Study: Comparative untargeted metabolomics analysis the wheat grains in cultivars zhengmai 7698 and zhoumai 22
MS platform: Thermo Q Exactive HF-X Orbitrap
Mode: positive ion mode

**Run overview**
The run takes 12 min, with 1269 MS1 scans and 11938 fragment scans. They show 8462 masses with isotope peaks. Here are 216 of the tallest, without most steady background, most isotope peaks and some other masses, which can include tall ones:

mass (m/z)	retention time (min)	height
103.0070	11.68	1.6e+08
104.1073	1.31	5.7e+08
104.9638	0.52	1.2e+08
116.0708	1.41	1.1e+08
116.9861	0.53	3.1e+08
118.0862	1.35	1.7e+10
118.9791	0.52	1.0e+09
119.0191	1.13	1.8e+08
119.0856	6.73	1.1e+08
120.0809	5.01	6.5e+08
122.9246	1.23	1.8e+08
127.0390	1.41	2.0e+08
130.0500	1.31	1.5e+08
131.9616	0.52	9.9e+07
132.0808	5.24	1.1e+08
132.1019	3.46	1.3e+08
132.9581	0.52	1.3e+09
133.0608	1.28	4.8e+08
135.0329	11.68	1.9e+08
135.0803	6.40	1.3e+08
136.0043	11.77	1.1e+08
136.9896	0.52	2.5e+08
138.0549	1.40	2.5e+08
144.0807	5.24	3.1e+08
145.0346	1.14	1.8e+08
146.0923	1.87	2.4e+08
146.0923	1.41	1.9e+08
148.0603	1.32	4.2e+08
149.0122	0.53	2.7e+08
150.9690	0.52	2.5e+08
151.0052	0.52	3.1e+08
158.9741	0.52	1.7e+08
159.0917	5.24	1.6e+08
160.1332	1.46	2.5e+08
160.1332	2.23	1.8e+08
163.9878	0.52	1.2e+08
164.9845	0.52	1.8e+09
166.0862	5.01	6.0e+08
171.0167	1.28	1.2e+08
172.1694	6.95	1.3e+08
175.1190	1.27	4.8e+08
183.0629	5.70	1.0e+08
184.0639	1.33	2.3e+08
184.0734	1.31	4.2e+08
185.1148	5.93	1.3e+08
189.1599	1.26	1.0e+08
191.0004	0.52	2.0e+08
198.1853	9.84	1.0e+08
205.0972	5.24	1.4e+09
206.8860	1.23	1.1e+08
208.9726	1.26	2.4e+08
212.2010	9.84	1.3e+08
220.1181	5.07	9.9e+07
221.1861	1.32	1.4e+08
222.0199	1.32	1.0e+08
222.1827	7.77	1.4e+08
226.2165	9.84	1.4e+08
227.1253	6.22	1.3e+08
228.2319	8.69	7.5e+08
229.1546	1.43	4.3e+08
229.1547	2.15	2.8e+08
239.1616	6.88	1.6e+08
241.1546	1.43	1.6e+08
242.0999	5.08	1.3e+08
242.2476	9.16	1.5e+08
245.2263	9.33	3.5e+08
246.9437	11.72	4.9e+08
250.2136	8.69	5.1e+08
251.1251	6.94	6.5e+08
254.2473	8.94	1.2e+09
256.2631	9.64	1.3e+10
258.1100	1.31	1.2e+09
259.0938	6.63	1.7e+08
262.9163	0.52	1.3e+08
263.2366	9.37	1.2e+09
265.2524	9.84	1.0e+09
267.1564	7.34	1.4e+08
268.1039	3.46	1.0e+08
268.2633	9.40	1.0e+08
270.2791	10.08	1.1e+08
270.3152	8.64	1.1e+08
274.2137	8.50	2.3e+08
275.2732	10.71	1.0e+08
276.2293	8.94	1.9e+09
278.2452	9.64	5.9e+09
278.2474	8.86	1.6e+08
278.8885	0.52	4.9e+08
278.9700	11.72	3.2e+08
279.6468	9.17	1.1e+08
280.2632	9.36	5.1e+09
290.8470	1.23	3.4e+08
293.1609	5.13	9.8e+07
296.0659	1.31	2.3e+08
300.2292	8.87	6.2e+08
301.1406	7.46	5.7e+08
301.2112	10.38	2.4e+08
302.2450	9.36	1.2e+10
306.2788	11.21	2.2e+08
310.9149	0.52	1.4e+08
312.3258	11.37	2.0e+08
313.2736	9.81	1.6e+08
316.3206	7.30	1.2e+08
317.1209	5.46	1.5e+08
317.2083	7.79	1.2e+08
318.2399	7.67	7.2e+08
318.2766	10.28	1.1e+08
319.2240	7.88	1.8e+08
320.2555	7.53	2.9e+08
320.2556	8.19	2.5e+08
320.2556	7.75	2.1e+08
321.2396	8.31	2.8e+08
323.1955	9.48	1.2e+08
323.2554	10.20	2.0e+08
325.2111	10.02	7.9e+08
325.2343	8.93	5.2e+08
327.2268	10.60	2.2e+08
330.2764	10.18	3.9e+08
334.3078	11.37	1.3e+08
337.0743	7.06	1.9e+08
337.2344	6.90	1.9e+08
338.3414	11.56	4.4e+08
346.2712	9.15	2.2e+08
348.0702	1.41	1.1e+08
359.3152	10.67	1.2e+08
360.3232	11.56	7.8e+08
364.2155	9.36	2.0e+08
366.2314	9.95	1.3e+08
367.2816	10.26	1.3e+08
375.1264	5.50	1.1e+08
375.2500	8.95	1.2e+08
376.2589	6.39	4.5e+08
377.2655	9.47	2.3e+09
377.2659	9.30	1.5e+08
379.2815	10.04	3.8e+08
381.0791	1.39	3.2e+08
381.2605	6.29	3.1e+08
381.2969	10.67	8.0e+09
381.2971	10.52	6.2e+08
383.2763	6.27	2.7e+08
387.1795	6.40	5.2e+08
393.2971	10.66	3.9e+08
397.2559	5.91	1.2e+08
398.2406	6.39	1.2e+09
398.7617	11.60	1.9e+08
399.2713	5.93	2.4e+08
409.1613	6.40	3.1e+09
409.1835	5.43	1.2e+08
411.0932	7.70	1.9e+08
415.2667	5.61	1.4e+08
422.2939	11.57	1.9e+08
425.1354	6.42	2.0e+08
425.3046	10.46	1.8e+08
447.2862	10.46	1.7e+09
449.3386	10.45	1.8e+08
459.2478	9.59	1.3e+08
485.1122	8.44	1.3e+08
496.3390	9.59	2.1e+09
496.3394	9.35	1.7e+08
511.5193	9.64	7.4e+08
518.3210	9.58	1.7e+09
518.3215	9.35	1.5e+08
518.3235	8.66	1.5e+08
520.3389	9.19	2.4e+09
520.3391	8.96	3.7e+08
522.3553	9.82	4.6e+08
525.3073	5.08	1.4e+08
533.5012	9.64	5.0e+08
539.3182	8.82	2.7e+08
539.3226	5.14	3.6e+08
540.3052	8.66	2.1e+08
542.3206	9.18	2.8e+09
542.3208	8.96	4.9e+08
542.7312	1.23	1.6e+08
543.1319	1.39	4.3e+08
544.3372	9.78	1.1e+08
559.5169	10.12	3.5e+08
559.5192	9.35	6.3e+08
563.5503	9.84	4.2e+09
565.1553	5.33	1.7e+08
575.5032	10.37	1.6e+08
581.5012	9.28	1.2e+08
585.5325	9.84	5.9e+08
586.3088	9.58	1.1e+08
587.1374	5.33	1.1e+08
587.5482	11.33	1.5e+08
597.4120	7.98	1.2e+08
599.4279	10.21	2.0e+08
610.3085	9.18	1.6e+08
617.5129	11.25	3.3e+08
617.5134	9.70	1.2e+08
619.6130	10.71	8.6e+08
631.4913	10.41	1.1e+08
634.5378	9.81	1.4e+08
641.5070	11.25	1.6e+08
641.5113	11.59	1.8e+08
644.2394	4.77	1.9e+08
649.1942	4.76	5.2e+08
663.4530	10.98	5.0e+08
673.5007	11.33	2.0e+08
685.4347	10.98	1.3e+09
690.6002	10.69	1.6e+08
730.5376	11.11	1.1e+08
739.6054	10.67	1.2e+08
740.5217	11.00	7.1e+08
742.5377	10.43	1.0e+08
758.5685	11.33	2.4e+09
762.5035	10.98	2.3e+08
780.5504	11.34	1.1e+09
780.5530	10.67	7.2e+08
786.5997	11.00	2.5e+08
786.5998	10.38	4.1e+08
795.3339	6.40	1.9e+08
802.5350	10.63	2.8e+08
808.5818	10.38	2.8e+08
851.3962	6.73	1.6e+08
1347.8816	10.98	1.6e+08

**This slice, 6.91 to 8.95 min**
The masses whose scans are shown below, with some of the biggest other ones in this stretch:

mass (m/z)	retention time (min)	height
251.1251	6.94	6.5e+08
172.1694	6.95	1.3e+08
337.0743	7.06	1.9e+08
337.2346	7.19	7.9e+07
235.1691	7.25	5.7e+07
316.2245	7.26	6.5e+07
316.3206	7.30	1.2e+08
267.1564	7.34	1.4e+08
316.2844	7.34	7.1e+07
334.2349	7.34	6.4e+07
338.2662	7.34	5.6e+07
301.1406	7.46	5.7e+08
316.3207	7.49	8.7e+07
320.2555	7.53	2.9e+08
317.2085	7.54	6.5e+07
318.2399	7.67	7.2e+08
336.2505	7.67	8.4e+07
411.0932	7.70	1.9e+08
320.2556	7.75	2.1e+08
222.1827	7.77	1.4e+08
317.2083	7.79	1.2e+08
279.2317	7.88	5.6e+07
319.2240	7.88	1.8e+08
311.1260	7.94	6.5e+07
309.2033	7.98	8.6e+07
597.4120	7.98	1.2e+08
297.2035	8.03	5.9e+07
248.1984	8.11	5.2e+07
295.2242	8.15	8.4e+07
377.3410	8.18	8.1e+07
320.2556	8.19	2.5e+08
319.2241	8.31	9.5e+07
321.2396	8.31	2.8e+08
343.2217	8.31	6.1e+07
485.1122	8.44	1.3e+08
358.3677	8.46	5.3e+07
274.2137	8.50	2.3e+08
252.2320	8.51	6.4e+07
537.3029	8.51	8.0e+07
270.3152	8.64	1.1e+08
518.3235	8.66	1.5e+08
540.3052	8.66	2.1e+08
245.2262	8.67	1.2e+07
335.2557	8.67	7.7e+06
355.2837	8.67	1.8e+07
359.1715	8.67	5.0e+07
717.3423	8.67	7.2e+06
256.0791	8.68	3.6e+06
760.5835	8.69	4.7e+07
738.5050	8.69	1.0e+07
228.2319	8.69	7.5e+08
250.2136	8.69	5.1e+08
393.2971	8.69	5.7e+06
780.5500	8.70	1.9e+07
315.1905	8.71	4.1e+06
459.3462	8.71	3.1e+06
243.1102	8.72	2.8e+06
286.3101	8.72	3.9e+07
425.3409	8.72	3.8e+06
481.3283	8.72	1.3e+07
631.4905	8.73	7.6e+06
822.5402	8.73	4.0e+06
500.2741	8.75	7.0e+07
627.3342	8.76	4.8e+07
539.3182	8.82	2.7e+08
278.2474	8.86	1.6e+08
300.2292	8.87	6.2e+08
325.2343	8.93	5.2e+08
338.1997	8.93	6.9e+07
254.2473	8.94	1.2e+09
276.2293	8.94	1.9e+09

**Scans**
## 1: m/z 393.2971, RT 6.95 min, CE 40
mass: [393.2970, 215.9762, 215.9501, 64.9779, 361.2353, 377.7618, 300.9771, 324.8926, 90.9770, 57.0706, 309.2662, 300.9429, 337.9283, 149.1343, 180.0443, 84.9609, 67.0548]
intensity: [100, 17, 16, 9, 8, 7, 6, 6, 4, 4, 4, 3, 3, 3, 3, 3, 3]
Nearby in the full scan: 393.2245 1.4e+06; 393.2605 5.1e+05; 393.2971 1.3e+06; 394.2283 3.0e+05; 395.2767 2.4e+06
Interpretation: Small ions: 67.0548 C5H7+, 57.0706 C4H9+. No confident formula. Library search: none. The spectrum may be mixed.

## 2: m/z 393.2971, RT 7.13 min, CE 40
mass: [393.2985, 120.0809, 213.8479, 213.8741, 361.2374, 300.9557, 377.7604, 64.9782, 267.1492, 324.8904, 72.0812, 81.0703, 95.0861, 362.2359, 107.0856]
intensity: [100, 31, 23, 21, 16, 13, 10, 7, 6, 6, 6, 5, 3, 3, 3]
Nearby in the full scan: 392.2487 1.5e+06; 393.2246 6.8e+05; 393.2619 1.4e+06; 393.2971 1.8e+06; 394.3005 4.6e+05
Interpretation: Small ions: 120.0809 C8H10N+, 107.0856 C8H11+, 95.0861 C7H11+, 81.0703 C6H9+, 72.0812 C4H10N+. Possible markers: 120.0809 (phenylalanine immonium). No confident formula. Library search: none. The spectrum may be mixed.

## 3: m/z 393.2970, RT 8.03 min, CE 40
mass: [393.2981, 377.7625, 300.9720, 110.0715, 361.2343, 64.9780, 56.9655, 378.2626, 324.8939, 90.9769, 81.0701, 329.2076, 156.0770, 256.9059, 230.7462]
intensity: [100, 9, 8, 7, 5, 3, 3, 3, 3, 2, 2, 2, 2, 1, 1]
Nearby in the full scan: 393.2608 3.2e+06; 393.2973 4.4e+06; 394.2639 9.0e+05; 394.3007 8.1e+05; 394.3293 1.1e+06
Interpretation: Small ions: 156.0770 C6H10N3O2+, 110.0715 C5H8N3+, 81.0701 C6H9+. Possible markers: 110.0715 (histidine immonium). No confident formula. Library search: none.

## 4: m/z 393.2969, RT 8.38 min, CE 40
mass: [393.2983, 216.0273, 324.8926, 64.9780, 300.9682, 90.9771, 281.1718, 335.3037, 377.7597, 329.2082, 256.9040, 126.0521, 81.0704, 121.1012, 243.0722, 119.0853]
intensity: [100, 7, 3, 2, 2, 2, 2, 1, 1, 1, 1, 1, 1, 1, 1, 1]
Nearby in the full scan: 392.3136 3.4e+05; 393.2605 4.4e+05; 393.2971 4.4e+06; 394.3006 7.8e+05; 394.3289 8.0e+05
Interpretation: Small ions: 121.1012 C9H13+, 119.0853 C9H11+, 81.0704 C6H9+. No confident formula. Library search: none.

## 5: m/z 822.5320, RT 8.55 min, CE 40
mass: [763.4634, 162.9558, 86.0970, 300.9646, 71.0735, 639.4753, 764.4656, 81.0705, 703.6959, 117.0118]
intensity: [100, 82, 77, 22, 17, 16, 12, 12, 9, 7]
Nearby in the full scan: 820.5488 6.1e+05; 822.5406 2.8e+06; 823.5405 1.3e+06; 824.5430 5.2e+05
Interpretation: Precursor loses C3H9N to 763.4634. Small ions: 86.0970 C5H12N+, 81.0705 C6H9+. Possible markers: 86.0970 (leucine or isoleucine immonium). No confident formula. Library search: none.

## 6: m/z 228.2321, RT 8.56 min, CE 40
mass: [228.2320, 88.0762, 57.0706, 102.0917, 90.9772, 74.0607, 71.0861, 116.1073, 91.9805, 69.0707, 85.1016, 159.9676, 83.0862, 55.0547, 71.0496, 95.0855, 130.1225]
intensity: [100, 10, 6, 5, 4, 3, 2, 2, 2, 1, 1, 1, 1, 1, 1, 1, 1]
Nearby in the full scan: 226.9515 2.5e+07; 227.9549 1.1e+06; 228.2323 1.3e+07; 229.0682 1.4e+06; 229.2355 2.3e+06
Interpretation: [M+H]+ of C14H29NO: Tetradecanamide, CCCCCCCCCCCCCC(N)=O, or an isomer much like it. (p = 0.91). Class: Fatty Acyls.
Peak assignments: m/z 55.0547 C4H7+; m/z 57.0706 C4H9+; m/z 69.0707 C5H9+; m/z 71.0496 C4H7O+; m/z 71.0861 C5H11+; m/z 74.0607 C3H8NO+; m/z 83.0862 C6H11+; m/z 85.1016 C6H13+; m/z 88.0762 C4H10NO+; m/z 95.0855 C7H11+; m/z 102.0917 C5H12NO+; m/z 116.1073 C6H14NO+; m/z 130.1225 C7H16NO+; m/z 228.2320 C14H30NO+ (precursor)

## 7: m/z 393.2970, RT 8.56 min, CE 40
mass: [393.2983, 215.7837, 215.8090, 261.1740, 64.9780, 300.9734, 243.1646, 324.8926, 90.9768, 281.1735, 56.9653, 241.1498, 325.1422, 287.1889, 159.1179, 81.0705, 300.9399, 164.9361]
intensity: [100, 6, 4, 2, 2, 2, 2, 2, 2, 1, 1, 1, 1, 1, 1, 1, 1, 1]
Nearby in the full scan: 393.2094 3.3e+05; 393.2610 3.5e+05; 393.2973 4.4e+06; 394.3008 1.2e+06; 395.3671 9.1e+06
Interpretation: Small ions: 159.1179 C12H15+, 81.0705 C6H9+. No confident formula. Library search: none.

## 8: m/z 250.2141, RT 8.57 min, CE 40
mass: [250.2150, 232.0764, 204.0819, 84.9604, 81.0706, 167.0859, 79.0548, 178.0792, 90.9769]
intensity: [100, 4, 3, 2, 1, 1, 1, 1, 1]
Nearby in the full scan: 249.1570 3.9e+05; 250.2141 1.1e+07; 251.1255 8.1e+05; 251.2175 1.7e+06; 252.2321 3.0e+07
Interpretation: Comes out with scan 6, and together they fit one molecule, C14H29NO, as [M+H]+ there and [M+Na]+ here. So this ion is probably C14H29NNaO+.

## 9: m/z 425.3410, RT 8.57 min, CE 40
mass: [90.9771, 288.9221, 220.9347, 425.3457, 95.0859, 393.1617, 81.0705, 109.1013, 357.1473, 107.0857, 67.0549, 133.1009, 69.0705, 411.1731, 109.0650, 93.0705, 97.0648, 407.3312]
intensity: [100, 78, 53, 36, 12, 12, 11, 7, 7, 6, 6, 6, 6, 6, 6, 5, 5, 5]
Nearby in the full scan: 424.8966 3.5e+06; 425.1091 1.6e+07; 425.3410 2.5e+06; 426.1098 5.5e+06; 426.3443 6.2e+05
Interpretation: Composition C29H45O2+; not identified further. This ion alone may not settle the call. The spectrum may be mixed.

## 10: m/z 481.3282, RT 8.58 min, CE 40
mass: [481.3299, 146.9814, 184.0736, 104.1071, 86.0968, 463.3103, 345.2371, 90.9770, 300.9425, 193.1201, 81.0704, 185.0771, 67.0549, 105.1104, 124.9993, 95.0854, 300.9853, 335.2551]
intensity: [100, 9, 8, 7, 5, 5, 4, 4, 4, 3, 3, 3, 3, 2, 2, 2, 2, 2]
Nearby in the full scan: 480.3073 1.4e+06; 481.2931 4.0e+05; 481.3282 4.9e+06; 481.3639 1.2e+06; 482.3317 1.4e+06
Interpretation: Small ions: 104.1071 C5H14NO+, 95.0854 C7H11+, 86.0968 C5H12N+, 81.0704 C6H9+, 67.0549 C5H7+. Possible markers: 104.1071 (choline). No confident formula. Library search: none.

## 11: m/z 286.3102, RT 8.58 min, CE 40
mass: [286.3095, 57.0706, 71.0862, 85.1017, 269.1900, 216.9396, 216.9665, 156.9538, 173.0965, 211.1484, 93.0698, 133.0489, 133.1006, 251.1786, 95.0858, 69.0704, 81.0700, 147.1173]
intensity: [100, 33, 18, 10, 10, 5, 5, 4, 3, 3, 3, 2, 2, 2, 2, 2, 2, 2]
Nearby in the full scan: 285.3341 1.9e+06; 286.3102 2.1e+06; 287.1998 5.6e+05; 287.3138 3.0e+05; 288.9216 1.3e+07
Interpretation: Ion formula probably C18H40NO+. This spectrum alone may not be enough to confirm it. (p = 0.82).
Peak assignments: m/z 57.0706 C4H9+; m/z 69.0704 C5H9+; m/z 71.0862 C5H11+; m/z 81.0700 C6H9+; m/z 85.1017 C6H13+; m/z 95.0858 C7H11+; m/z 286.3095 C18H40NO+ (precursor)

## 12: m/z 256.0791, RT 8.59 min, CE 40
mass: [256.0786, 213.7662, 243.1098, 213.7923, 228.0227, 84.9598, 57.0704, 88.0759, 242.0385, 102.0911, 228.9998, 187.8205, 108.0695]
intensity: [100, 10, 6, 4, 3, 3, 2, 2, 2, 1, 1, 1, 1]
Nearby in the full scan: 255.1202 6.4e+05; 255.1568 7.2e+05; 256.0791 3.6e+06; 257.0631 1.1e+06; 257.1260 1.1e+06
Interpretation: Small ions: 88.0759 C4H10NO+, 57.0704 C4H9+. No confident formula. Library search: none.

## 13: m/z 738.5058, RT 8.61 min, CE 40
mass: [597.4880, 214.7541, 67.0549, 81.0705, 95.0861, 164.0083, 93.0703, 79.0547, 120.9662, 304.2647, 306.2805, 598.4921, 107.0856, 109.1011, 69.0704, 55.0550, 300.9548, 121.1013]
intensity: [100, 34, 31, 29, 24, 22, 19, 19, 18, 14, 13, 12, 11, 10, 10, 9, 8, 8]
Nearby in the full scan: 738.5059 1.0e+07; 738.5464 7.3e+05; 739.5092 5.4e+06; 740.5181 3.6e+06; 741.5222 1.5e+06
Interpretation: PE 36:5, C41H72NO8P, [M+H]+; phosphatidylethanolamine by its class-specific fragments.
Peak assignments: m/z 55.0550 C4H7+; m/z 67.0549 C5H7+; m/z 69.0704 C5H9+; m/z 79.0547 C6H7+; m/z 81.0705 C6H9+; m/z 93.0703 C7H9+; m/z 95.0861 C7H11+; m/z 107.0856 C8H11+; m/z 109.1011 C8H13+; m/z 121.1013 C9H13+; m/z 304.2647 C20H34NO+; m/z 306.2805 C20H36NO+

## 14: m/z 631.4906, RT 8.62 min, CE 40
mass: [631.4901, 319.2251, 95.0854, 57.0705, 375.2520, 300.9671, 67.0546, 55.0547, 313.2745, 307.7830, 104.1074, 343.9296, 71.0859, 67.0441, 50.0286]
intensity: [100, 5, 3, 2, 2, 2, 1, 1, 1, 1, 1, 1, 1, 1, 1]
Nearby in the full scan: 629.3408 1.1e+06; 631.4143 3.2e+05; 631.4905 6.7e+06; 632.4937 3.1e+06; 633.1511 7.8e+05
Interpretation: Ion formula probably C37H68NaO6+.
Peak assignments: m/z 55.0547 C4H7+; m/z 57.0705 C4H9+; m/z 67.0546 C5H7+; m/z 71.0859 C5H11+; m/z 95.0854 C7H11+; m/z 313.2745 C19H37O3+; m/z 319.2251 C18H32NaO3+; m/z 375.2520 C21H36NaO4+; m/z 631.4901 C37H68NaO6+ (precursor)

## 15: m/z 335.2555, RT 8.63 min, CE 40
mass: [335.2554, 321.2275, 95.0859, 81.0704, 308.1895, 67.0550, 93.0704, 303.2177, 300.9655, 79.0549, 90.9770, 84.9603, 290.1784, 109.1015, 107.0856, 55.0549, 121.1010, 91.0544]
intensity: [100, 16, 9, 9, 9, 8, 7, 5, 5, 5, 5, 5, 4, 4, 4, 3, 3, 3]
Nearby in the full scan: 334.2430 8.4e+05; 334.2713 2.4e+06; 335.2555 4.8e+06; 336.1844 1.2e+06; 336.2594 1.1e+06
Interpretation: Composition C19H36NaO3+; not identified further. This ion alone may not settle the call. (p = 0.98).
Peak assignments: m/z 55.0549 C4H7+; m/z 67.0550 C5H7+; m/z 79.0549 C6H7+; m/z 81.0704 C6H9+; m/z 91.0544 C7H7+; m/z 93.0704 C7H9+; m/z 95.0859 C7H11+; m/z 107.0856 C8H11+; m/z 109.1015 C8H13+; m/z 121.1010 C9H13+; m/z 335.2554 C19H36NaO3+ (precursor)

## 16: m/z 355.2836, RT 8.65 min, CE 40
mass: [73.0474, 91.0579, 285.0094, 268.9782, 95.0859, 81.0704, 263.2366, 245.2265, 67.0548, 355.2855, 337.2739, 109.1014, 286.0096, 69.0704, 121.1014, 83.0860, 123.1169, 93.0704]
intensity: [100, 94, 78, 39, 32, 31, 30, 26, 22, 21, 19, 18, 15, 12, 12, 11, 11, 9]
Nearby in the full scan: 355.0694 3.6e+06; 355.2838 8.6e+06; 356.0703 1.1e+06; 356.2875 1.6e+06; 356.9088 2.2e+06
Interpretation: C21H39O4+; most likely C21H38O4 as [M+H]+. No structure assigned.

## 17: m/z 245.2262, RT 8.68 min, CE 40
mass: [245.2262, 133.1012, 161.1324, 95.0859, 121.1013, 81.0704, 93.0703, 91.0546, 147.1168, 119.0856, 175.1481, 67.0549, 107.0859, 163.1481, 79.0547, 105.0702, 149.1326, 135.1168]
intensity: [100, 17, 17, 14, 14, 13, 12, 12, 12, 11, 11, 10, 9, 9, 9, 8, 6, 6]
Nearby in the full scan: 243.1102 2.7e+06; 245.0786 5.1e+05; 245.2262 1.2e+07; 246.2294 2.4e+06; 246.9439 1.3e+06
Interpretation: Composition C18H29+; not identified further. (p = 1.00).
Peak assignments: m/z 67.0549 C5H7+; m/z 79.0547 C6H7+; m/z 81.0704 C6H9+; m/z 91.0546 C7H7+; m/z 93.0703 C7H9+; m/z 95.0859 C7H11+; m/z 105.0702 C8H9+; m/z 107.0859 C8H11+; m/z 119.0856 C9H11+; m/z 121.1013 C9H13+; m/z 133.1012 C10H13+; m/z 135.1168 C10H15+; m/z 147.1168 C11H15+; m/z 149.1326 C11H17+; m/z 161.1324 C12H17+; m/z 163.1481 C12H19+; m/z 175.1481 C13H19+; m/z 245.2262 C18H29+ (precursor)

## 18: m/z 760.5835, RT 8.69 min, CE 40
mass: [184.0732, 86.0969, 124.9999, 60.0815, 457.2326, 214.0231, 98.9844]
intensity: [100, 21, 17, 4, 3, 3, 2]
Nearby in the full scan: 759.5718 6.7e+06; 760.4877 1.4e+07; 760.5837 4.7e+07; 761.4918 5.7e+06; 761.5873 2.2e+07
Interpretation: PC 34:1, C42H82NO8P, [M+H]+; phosphatidylcholine by its class-specific fragments.
Peak assignments: m/z 86.0969 C5H12N+; m/z 124.9999 C2H6O4P+; m/z 184.0732 C5H15NO4P+

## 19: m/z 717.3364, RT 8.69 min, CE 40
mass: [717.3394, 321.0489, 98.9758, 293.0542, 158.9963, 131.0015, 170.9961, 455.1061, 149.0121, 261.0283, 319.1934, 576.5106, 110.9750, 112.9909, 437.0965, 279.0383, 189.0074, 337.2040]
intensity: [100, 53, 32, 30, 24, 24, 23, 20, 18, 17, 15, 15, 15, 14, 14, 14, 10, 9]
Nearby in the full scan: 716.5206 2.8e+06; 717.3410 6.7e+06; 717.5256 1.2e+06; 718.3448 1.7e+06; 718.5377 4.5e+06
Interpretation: No confident formula. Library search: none.

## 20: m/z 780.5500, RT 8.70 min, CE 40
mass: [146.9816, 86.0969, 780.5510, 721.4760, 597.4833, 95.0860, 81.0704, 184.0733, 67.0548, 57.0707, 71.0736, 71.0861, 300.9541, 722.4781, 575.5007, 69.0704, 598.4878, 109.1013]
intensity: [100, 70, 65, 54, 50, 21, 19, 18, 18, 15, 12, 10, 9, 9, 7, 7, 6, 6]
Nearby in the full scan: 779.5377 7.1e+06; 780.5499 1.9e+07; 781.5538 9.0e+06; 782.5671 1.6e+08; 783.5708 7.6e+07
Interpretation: Composition C42H80NNaO8P+; not identified further. (p = 0.96). Class: Glycerophospholipids.
Peak assignments: m/z 57.0707 C4H9+; m/z 67.0548 C5H7+; m/z 69.0704 C5H9+; m/z 71.0861 C5H11+; m/z 81.0704 C6H9+; m/z 86.0969 C5H12N+; m/z 95.0860 C7H11+; m/z 109.1013 C8H13+; m/z 146.9816 C2H5NaO4P+; m/z 575.5007 C35H68NaO4+; m/z 721.4760 C39H71NaO8P+; m/z 780.5510 C42H80NNaO8P+ (precursor)

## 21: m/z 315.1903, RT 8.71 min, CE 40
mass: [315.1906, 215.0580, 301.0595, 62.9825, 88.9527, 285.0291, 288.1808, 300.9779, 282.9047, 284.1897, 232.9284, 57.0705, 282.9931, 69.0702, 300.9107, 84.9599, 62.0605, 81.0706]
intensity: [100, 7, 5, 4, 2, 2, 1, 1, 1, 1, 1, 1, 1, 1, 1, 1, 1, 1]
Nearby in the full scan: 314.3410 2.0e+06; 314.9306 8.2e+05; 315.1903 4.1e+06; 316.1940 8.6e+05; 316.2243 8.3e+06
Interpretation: Precursor loses HCN to 288.1808. Small ions: 81.0706 C6H9+, 69.0702 C5H9+, 62.0605 C2H8NO+, 57.0705 C4H9+. No confident formula. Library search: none.

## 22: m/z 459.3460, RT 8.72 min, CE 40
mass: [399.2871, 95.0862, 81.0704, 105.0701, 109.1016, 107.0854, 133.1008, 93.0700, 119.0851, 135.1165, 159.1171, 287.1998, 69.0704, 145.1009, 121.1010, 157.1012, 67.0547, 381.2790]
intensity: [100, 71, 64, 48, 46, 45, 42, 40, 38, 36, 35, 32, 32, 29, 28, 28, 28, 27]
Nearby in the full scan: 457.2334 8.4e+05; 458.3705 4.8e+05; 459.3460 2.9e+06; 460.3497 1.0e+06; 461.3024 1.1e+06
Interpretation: C29H47O4+; most likely C29H46O4 as [M+H]+. No structure assigned. (p = 0.73). Class: Steroids and steroid derivatives.
Peak assignments: m/z 67.0547 C5H7+; m/z 69.0704 C5H9+; m/z 81.0704 C6H9+; m/z 93.0700 C7H9+; m/z 95.0862 C7H11+; m/z 105.0701 C8H9+; m/z 107.0854 C8H11+; m/z 109.1016 C8H13+; m/z 119.0851 C9H11+; m/z 121.1010 C9H13+; m/z 133.1008 C10H13+; m/z 135.1165 C10H15+; m/z 145.1009 C11H13+; m/z 157.1012 C12H13+; m/z 159.1171 C12H15+; m/z 287.1998 C19H27O2+; m/z 381.2790 C26H37O2+

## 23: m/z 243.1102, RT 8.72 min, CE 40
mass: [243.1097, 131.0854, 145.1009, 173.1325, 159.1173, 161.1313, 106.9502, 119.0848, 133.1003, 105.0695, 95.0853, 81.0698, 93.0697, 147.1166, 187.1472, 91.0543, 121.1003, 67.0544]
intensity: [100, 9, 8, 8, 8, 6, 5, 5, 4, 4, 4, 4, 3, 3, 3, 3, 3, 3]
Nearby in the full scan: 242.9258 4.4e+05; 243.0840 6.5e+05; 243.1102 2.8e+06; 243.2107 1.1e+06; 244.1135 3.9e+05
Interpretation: Small ions: 147.1166 C11H15+, 145.1009 C11H13+, 131.0854 C10H11+, 105.0695 C8H9+, 95.0853 C7H11+, 93.0697 C7H9+, 91.0543 C7H7+, 81.0698 C6H9+, 67.0544 C5H7+. Possible markers: 91.0543 (benzyl or tropylium). No confident formula. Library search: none.

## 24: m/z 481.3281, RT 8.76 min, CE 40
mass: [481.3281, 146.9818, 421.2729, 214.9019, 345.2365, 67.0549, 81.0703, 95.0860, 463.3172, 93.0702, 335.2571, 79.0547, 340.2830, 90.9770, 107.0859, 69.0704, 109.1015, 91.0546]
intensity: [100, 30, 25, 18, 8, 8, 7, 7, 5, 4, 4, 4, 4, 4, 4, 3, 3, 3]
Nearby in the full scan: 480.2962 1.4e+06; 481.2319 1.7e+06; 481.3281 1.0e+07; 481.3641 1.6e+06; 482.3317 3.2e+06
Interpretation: Appears at about the same time as scan 22, and together they fit one molecule, C29H46O4, as [M+H]+ there and [M+Na]+ here. So this ion is probably C29H46NaO4+.
Peak assignments: m/z 67.0549 C5H7+; m/z 69.0704 C5H9+; m/z 79.0547 C6H7+; m/z 81.0703 C6H9+; m/z 91.0546 C7H7+; m/z 93.0702 C7H9+; m/z 95.0860 C7H11+; m/z 107.0859 C8H11+; m/z 109.1015 C8H13+; m/z 335.2571 C19H36NaO3+; m/z 421.2729 C26H38NaO3+; m/z 463.3172 C29H44NaO3+; m/z 481.3281 C29H46NaO4+ (precursor)

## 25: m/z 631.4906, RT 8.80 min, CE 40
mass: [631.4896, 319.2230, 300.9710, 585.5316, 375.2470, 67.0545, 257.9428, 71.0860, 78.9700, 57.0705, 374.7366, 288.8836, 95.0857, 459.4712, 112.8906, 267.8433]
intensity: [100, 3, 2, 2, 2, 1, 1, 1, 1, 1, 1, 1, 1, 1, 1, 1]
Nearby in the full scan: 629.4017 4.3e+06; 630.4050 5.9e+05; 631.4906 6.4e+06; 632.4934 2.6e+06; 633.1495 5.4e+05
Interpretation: Ion formula probably C37H68NaO6+. A better scan would help confirm this.

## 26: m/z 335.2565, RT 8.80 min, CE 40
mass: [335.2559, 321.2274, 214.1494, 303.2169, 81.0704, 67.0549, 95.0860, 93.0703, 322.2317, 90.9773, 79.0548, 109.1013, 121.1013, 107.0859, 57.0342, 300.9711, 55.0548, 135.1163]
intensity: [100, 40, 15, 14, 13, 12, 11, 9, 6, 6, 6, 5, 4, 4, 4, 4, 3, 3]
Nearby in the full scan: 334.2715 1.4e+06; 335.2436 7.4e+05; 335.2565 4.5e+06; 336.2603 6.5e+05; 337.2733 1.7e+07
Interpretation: Small ions: 135.1163 C10H15+, 121.1013 C9H13+, 109.1013 C8H13+, 107.0859 C8H11+, 95.0860 C7H11+, 93.0703 C7H9+, 81.0704 C6H9+, 79.0548 C6H7+, 67.0549 C5H7+, 57.0342 C3H5O+, 55.0548 C4H7+. No confident formula. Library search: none.

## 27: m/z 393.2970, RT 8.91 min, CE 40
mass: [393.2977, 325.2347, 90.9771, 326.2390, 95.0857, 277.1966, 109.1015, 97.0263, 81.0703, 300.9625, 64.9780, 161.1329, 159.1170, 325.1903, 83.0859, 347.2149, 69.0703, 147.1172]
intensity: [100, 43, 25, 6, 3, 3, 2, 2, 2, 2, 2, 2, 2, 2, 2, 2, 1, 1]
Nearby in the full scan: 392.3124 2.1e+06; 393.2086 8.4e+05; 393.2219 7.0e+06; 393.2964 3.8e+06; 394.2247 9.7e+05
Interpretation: Ion formula probably C22H42NaO4+. This spectrum alone may not be enough to confirm it. (p = 0.56) The spectrum may be mixed.
Chance of each structure for C22H42O4 [M+Na]+: Dioctyl adipate, CCCCCCCCOC(=O)CCCCC(=O)OCCCCCCCC, p=12%; Di(2-ethylhexyl) adipate, CCCCC(CC)COC(=O)CCCCC(=O)OCC(CC)CCCC, p=3%; something else, p=85%
Peak assignments: m/z 81.0703 C6H9+; m/z 95.0857 C7H11+; m/z 97.0263 C3H6NaO2+; m/z 109.1015 C8H13+; m/z 325.2347 C17H34NaO4+; m/z 393.2977 C22H42NaO4+ (precursor)

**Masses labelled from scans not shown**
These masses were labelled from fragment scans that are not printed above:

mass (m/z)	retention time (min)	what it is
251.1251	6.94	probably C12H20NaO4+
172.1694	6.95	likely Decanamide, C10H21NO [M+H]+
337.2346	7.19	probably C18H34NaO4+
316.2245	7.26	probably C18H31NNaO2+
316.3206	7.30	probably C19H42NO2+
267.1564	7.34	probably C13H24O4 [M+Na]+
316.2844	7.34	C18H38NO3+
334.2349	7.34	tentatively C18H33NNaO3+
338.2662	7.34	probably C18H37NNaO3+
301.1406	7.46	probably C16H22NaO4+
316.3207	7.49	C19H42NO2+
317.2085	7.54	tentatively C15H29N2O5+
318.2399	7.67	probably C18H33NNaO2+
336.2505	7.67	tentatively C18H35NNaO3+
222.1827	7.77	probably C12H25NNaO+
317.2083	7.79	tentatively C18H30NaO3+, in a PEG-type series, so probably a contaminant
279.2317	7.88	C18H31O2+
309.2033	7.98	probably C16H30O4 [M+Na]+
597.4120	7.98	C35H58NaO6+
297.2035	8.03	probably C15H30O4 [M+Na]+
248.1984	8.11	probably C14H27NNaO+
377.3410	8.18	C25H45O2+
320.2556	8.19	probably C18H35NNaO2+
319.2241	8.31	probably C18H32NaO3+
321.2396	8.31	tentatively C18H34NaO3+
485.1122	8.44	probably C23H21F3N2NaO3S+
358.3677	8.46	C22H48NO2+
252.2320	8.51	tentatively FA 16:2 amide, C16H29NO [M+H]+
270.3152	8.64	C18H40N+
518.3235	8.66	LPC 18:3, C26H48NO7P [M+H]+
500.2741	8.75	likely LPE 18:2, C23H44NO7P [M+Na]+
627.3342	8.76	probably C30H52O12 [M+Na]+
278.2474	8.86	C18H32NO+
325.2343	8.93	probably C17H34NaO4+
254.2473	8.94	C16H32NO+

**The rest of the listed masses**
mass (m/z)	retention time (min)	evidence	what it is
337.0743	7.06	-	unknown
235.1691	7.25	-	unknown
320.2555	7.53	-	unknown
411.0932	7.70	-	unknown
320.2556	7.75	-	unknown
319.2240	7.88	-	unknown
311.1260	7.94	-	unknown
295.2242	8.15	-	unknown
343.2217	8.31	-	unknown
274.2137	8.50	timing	probably [M+Na]+ of the molecule that gives 252.2320 (tentatively FA 16:2 amide)
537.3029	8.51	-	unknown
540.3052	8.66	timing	probably [M+Na]+ of the molecule that gives 518.3235 (LPC 18:3)
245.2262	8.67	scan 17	C18H29+
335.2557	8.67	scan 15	probably C19H36NaO3+
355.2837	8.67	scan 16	probably C21H38O4 [M+H]+
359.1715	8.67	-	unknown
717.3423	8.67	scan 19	unknown
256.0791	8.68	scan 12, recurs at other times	unknown (perhaps background, or a peak's tail)
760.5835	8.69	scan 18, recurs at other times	PC 34:1, C42H82NO8P [M+H]+ (perhaps background, or a peak's tail)
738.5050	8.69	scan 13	PE 36:5, C41H72NO8P [M+H]+
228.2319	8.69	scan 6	Tetradecanamide or an isomer, C14H29NO [M+H]+, usually a lab contaminant
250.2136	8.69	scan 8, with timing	probably [M+Na]+ of the molecule that gives 228.2319 (Tetradecanamide or an isomer), usually a lab contaminant
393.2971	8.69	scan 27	tentatively C22H42NaO4+ (the spectrum may be mixed)
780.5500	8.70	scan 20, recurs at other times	C42H80NNaO8P+ (perhaps background, or a peak's tail)
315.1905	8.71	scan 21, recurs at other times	unknown (perhaps background, or a peak's tail)
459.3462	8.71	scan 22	probably C29H46O4 [M+H]+
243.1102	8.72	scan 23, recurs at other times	unknown (perhaps background, or a peak's tail)
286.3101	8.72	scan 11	tentatively C18H40NO+
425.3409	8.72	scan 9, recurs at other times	probably C29H45O2+ (the spectrum may be mixed) (perhaps background, or a peak's tail)
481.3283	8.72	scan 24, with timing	probably [M+Na]+ of the molecule that gives 459.3462 (C29H46O4)
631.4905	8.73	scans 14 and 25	tentatively C37H68NaO6+
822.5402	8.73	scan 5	unknown
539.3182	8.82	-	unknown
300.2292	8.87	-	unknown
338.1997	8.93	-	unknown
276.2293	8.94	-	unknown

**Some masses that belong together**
- At 8.51 min, 2 masses probably come from one molecule, tentatively FA 16:2 amide (C16H29NO): 252.2320 [M+H]+ and 274.2137 [M+Na]+.
- At 8.66 min, 2 masses probably come from one molecule, LPC 18:3 (C26H48NO7P): 518.3235 [M+H]+ and 540.3052 [M+Na]+.
- At 8.69 min, 2 masses probably come from one molecule, Tetradecanamide or an isomer (C14H29NO), usually a lab contaminant: 228.2319 [M+H]+ and 250.2136 [M+Na]+.
- At 8.71 min, 2 masses probably come from one molecule, C29H46O4: 459.3462 [M+H]+ and 481.3283 [M+Na]+.